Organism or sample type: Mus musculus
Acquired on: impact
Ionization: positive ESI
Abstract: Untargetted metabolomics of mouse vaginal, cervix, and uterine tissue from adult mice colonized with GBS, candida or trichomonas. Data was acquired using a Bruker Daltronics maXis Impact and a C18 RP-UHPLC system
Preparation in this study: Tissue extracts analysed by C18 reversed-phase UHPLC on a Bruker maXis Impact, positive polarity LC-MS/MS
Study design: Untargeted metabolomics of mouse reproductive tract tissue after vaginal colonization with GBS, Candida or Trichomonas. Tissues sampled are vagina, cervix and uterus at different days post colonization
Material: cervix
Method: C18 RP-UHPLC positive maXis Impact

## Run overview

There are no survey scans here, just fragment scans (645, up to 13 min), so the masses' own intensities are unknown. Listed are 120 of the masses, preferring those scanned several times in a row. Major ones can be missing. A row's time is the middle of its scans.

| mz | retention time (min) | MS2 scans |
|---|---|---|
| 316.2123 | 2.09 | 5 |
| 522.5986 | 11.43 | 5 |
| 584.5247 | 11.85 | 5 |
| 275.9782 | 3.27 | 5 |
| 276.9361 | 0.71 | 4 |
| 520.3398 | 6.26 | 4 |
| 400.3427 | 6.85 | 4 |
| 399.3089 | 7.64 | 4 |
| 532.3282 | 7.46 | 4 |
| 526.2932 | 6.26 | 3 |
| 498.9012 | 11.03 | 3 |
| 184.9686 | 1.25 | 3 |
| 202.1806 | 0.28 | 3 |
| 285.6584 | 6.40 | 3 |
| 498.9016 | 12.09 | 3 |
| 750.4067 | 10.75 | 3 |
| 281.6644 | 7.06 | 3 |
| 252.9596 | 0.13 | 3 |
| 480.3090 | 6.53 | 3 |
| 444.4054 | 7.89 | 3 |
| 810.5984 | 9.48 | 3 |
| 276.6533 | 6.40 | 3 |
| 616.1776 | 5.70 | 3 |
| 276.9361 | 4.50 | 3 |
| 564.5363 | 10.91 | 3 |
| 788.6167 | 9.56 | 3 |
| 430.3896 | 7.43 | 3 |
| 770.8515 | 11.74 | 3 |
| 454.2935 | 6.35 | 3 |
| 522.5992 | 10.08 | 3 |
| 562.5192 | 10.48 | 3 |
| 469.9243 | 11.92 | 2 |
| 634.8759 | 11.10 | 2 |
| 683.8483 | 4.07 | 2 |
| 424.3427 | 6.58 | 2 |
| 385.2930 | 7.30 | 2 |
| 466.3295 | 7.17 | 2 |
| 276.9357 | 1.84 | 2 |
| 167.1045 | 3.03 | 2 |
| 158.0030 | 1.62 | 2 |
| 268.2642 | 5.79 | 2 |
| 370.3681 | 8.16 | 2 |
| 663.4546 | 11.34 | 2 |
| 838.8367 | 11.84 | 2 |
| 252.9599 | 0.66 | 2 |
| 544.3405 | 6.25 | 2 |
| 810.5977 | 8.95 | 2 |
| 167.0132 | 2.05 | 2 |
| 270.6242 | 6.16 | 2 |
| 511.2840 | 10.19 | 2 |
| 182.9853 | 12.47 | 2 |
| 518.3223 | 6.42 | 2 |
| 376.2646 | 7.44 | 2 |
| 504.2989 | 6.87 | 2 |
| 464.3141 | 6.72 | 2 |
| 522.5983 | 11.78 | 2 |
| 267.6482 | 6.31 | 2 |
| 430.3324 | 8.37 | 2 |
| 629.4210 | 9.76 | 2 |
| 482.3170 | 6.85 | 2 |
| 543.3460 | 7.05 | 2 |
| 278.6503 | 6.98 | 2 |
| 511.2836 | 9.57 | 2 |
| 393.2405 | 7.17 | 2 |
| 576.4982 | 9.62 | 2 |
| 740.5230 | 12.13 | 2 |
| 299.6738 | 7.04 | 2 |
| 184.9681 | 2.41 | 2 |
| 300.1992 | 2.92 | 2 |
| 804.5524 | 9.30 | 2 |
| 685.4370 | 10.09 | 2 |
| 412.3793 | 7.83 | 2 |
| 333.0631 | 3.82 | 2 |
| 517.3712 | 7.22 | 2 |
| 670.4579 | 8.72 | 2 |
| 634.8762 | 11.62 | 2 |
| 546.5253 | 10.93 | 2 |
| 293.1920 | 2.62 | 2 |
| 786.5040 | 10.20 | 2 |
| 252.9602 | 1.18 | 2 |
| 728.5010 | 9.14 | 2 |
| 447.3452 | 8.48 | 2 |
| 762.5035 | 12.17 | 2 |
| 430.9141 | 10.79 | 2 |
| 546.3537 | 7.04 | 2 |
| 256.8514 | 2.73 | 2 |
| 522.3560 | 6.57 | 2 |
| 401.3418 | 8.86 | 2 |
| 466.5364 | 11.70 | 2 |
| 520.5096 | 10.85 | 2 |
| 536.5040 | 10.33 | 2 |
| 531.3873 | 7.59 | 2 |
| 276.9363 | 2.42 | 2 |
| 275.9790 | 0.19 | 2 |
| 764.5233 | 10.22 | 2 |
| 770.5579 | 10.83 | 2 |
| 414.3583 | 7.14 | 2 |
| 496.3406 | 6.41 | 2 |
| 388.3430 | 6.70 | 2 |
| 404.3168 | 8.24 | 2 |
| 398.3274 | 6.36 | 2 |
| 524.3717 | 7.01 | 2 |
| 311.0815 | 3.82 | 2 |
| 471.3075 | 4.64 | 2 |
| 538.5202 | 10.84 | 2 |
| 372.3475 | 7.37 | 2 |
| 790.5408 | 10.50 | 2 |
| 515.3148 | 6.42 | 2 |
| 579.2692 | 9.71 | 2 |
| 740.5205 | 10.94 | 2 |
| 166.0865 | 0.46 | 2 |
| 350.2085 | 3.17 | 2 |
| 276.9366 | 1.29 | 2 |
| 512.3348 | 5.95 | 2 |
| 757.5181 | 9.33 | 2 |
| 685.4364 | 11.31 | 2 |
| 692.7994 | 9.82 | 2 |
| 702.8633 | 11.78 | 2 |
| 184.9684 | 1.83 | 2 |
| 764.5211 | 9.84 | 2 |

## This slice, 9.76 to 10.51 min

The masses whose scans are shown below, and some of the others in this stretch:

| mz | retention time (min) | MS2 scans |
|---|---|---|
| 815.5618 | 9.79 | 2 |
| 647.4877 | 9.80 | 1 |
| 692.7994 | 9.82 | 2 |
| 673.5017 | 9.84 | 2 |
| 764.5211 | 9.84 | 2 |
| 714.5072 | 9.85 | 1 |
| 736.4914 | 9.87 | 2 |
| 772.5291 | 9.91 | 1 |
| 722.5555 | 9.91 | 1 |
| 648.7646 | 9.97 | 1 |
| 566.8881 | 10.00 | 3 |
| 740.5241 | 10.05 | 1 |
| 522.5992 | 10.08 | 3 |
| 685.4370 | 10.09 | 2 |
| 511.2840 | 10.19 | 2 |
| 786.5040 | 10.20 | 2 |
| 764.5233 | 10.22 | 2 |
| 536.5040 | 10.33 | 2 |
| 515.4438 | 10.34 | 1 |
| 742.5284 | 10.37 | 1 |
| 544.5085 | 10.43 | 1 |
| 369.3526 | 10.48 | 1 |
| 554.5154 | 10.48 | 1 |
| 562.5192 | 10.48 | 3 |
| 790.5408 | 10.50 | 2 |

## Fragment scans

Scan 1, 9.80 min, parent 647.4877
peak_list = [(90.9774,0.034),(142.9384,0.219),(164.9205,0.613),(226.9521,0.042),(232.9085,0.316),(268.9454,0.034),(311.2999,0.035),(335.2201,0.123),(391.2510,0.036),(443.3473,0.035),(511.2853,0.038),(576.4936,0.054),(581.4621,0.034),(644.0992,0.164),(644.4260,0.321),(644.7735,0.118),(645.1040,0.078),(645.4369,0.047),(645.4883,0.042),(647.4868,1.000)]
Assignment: Tentative composition C37H68NaO7+. This scan alone may not settle the call. Some main peaks are unassigned, so the spectrum may be mixed.

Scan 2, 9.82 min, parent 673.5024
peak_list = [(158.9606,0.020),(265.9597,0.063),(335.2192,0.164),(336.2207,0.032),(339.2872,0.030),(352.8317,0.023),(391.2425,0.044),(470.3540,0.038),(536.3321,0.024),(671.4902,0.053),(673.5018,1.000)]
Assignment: Tentative composition C39H70NaO7+. This scan alone may not settle the call.

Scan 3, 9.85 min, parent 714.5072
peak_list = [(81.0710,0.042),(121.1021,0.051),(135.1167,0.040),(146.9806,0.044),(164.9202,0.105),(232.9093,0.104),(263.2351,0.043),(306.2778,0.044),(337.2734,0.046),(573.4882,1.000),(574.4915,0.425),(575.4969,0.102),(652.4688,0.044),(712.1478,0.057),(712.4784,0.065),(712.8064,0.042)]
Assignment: Assigned ions: 573.4882 C37H65O4+, 121.1021 C9H13+. Ion formula C39H73NO8P+; adduct and structure open. Likely class: Glycerophospholipids.

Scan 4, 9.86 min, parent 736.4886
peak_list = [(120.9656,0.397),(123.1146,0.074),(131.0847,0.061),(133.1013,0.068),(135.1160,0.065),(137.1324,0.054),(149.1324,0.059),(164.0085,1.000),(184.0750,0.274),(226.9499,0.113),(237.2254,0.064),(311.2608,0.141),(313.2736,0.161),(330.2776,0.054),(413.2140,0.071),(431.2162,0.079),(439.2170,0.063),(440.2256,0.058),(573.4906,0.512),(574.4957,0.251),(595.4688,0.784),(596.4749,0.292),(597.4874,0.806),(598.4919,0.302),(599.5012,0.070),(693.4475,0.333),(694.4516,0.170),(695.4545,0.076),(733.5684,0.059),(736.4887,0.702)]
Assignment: Losses from the precursor: C2H8NO4P to 595.4688. Ion formula C39H72NNaO8P+; adduct and structure open. This scan alone may not settle the call.

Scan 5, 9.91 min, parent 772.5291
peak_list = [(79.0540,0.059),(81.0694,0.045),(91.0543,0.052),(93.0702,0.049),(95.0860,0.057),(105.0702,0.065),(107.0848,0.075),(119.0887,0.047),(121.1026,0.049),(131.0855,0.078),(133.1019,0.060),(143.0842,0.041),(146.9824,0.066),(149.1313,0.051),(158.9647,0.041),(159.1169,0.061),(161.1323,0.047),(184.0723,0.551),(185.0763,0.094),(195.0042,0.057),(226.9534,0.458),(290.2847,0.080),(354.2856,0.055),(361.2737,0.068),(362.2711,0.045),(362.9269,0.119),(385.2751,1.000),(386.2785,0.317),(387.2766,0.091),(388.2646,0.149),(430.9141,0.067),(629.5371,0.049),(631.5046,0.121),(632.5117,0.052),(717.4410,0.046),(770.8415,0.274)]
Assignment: Assigned ions: 388.2646 C27H34NO+, 385.2751 C25H37O3+, 290.2847 C20H36N+, 131.0855 C10H11+. Tentative composition C45H75NO7P+.

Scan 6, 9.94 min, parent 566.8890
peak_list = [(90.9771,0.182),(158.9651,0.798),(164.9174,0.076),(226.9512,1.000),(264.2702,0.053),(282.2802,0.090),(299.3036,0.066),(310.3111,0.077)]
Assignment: Reads as salt cluster ion.

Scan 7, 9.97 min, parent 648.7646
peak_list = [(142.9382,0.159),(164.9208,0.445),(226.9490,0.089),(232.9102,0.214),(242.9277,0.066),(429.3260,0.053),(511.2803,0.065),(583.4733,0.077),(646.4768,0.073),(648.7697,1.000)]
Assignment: Reads as inorganic or metal-containing ion.

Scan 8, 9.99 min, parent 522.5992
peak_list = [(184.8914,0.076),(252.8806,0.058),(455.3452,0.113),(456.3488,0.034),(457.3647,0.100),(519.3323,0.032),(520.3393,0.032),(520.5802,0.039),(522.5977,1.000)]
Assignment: Ion formula C36H76N+; adduct and structure open. This scan alone may not settle the call.

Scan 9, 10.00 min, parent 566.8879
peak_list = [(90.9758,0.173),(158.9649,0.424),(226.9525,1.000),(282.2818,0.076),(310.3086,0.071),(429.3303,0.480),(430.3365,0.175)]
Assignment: Reads as salt cluster ion.

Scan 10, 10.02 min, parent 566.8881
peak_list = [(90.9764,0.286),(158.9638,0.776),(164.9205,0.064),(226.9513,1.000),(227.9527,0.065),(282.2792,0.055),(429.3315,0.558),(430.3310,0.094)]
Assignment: Reads as salt cluster ion.

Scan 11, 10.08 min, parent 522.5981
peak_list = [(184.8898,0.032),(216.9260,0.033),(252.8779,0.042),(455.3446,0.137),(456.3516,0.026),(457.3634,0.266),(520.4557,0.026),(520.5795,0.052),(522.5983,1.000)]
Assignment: Ion formula C36H76N+; adduct and structure open. This scan alone may not settle the call.

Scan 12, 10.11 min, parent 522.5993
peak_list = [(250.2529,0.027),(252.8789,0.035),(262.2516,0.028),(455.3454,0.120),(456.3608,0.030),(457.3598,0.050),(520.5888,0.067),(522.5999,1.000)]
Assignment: Ion formula C36H76N+; adduct and structure open. This scan alone may not settle the call.

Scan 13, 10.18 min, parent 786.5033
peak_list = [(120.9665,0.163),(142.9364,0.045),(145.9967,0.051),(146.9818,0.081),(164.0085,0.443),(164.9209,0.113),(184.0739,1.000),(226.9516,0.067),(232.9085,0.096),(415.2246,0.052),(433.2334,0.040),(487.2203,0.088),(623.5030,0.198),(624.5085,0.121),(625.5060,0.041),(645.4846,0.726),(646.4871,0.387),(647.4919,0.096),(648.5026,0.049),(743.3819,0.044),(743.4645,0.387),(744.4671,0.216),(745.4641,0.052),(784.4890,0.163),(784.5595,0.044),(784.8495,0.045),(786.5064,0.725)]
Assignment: Fragments: 743.4645 C41H69NaO8P+, 487.2203 C25H37NaO6P+, 433.2334 C19H39NaO7P+, 164.0085 C2H8NNaO4P+, 146.9818 C2H5NaO4P+. Ion formula C43H74NNaO8P+; adduct and structure open.

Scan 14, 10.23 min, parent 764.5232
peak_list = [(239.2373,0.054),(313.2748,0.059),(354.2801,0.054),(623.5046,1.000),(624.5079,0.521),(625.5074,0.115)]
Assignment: Fragment formulas: 623.5046 C41H67O4+, 354.2801 C24H36NO+, 313.2748 C19H37O3+, 239.2373 C16H31O+. PE 38:6, C43H74NO8P, [M+H]+; phosphatidylethanolamine by its class-specific fragments.

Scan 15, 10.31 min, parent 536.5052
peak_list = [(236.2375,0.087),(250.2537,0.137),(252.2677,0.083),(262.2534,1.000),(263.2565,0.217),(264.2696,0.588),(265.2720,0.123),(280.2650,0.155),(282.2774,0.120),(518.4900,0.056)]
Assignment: Assigned ions: 280.2650 C18H34NO+, 264.2696 C18H34N+, 262.2534 C18H32N+, 250.2537 C17H32N+. Level 3: Cer 34:2;O2 | C34H65NO3 | [M+H]+.

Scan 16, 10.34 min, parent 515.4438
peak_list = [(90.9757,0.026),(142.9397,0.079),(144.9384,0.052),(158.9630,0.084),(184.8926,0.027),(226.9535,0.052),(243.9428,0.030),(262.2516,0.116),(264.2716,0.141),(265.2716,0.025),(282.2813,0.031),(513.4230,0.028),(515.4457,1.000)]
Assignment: Tentative composition C32H60NaO3+. This ion alone may not settle the call.

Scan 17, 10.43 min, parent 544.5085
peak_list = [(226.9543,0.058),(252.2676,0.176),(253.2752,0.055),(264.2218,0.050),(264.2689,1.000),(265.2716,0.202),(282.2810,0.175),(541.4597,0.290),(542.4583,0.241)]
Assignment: [M+H-H2O]+ of Cer 18:1;O2/18:2, C36H67NO3 (rule-based lipid annotation).

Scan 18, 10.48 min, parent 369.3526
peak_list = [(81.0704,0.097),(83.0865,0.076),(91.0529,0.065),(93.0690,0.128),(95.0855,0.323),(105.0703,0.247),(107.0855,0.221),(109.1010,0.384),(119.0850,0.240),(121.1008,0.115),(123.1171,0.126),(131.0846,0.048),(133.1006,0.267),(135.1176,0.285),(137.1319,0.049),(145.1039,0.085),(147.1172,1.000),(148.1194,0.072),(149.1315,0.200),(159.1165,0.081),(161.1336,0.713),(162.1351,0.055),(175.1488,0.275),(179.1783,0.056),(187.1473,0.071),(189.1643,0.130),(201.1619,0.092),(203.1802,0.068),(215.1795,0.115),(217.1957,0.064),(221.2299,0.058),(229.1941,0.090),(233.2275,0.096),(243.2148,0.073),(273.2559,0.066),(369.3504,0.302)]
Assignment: Peaks explained: 175.1488 C13H19+, 161.1336 C12H17+, 147.1172 C11H15+, 135.1176 C10H15+, 109.1010 C8H13+, 95.0855 C7H11+. Ion C27H45+, likely [M+H-2H2O]+ of C27H48O2; structure open.
Possible structures for C27H48O2 [M+H-2H2O]+ (probability): 5-beta-cholestan-3-beta,6-beta-diol, CC(C)CCCC(C)C1CCC2C3CC(O)C4CC(O)CCC4(C)C3CCC12C (13%); CC(C)CCCC(C)C1CCC2C3CCC4CC(O)CC(O)C4(C)C3CCC12C (6%); 5beta-cholestane-3alpha,7alpha-diol, CC(C)CCCC(C)C1CCC2C3C(O)CC4CC(O)CCC4(C)C3CCC12C (5%); 5alpha-Hydroxycholesterol, CC(C)CCCC(C)C1CCC2C3CCC4(O)CC(O)CCC4(C)C3CCC12C (5%); none of these (71%)

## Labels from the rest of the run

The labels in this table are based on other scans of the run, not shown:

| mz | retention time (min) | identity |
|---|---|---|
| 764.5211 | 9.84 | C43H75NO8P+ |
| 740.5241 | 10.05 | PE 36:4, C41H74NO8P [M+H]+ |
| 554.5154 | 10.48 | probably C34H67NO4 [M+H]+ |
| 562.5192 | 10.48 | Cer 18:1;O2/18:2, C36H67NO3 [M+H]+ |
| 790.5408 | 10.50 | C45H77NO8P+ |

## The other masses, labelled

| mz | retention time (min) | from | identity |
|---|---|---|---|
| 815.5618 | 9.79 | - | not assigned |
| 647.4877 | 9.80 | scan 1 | tentatively C37H68NaO7+ (the spectrum may be mixed) |
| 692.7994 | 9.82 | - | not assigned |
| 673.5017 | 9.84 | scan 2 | tentatively C39H70NaO7+ |
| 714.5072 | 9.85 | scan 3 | C39H73NO8P+ |
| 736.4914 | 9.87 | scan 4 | probably C39H72NNaO8P+ |
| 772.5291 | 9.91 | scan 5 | tentatively C45H75NO7P+ |
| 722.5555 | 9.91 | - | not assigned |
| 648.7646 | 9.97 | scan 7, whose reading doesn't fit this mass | not assigned |
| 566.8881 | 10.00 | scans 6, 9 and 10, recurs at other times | probably a salt cluster ion (perhaps background, or a peak's tail) |
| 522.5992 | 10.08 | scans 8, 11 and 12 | probably C36H76N+ |
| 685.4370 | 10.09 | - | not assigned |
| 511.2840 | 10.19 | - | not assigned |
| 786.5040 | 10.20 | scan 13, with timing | probably [M+Na]+ of the molecule that gives 764.5233 (PE 38:6) |
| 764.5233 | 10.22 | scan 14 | PE 38:6, C43H74NO8P [M+H]+ |
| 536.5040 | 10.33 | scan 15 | Cer 34:2;O2, C34H65NO3 [M+H]+ |
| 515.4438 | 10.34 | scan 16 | tentatively C32H60NaO3+ |
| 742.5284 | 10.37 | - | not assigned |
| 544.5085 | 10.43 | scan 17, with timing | probably [M+H-H2O]+ of the molecule that gives 562.5192 (Cer 18:1;O2/18:2) |
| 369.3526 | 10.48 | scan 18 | probably C27H48O2 [M+H-2H2O]+ |

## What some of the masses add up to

- At 10.22 min, 2 masses probably come from one molecule, PE 38:6 (C43H74NO8P): 764.5233 [M+H]+ and 786.5040 [M+Na]+.
- At 10.48 min, 2 masses probably come from one molecule, Cer 18:1;O2/18:2 (C36H67NO3): 562.5192 [M+H]+ and 544.5085 [M+H-H2O]+.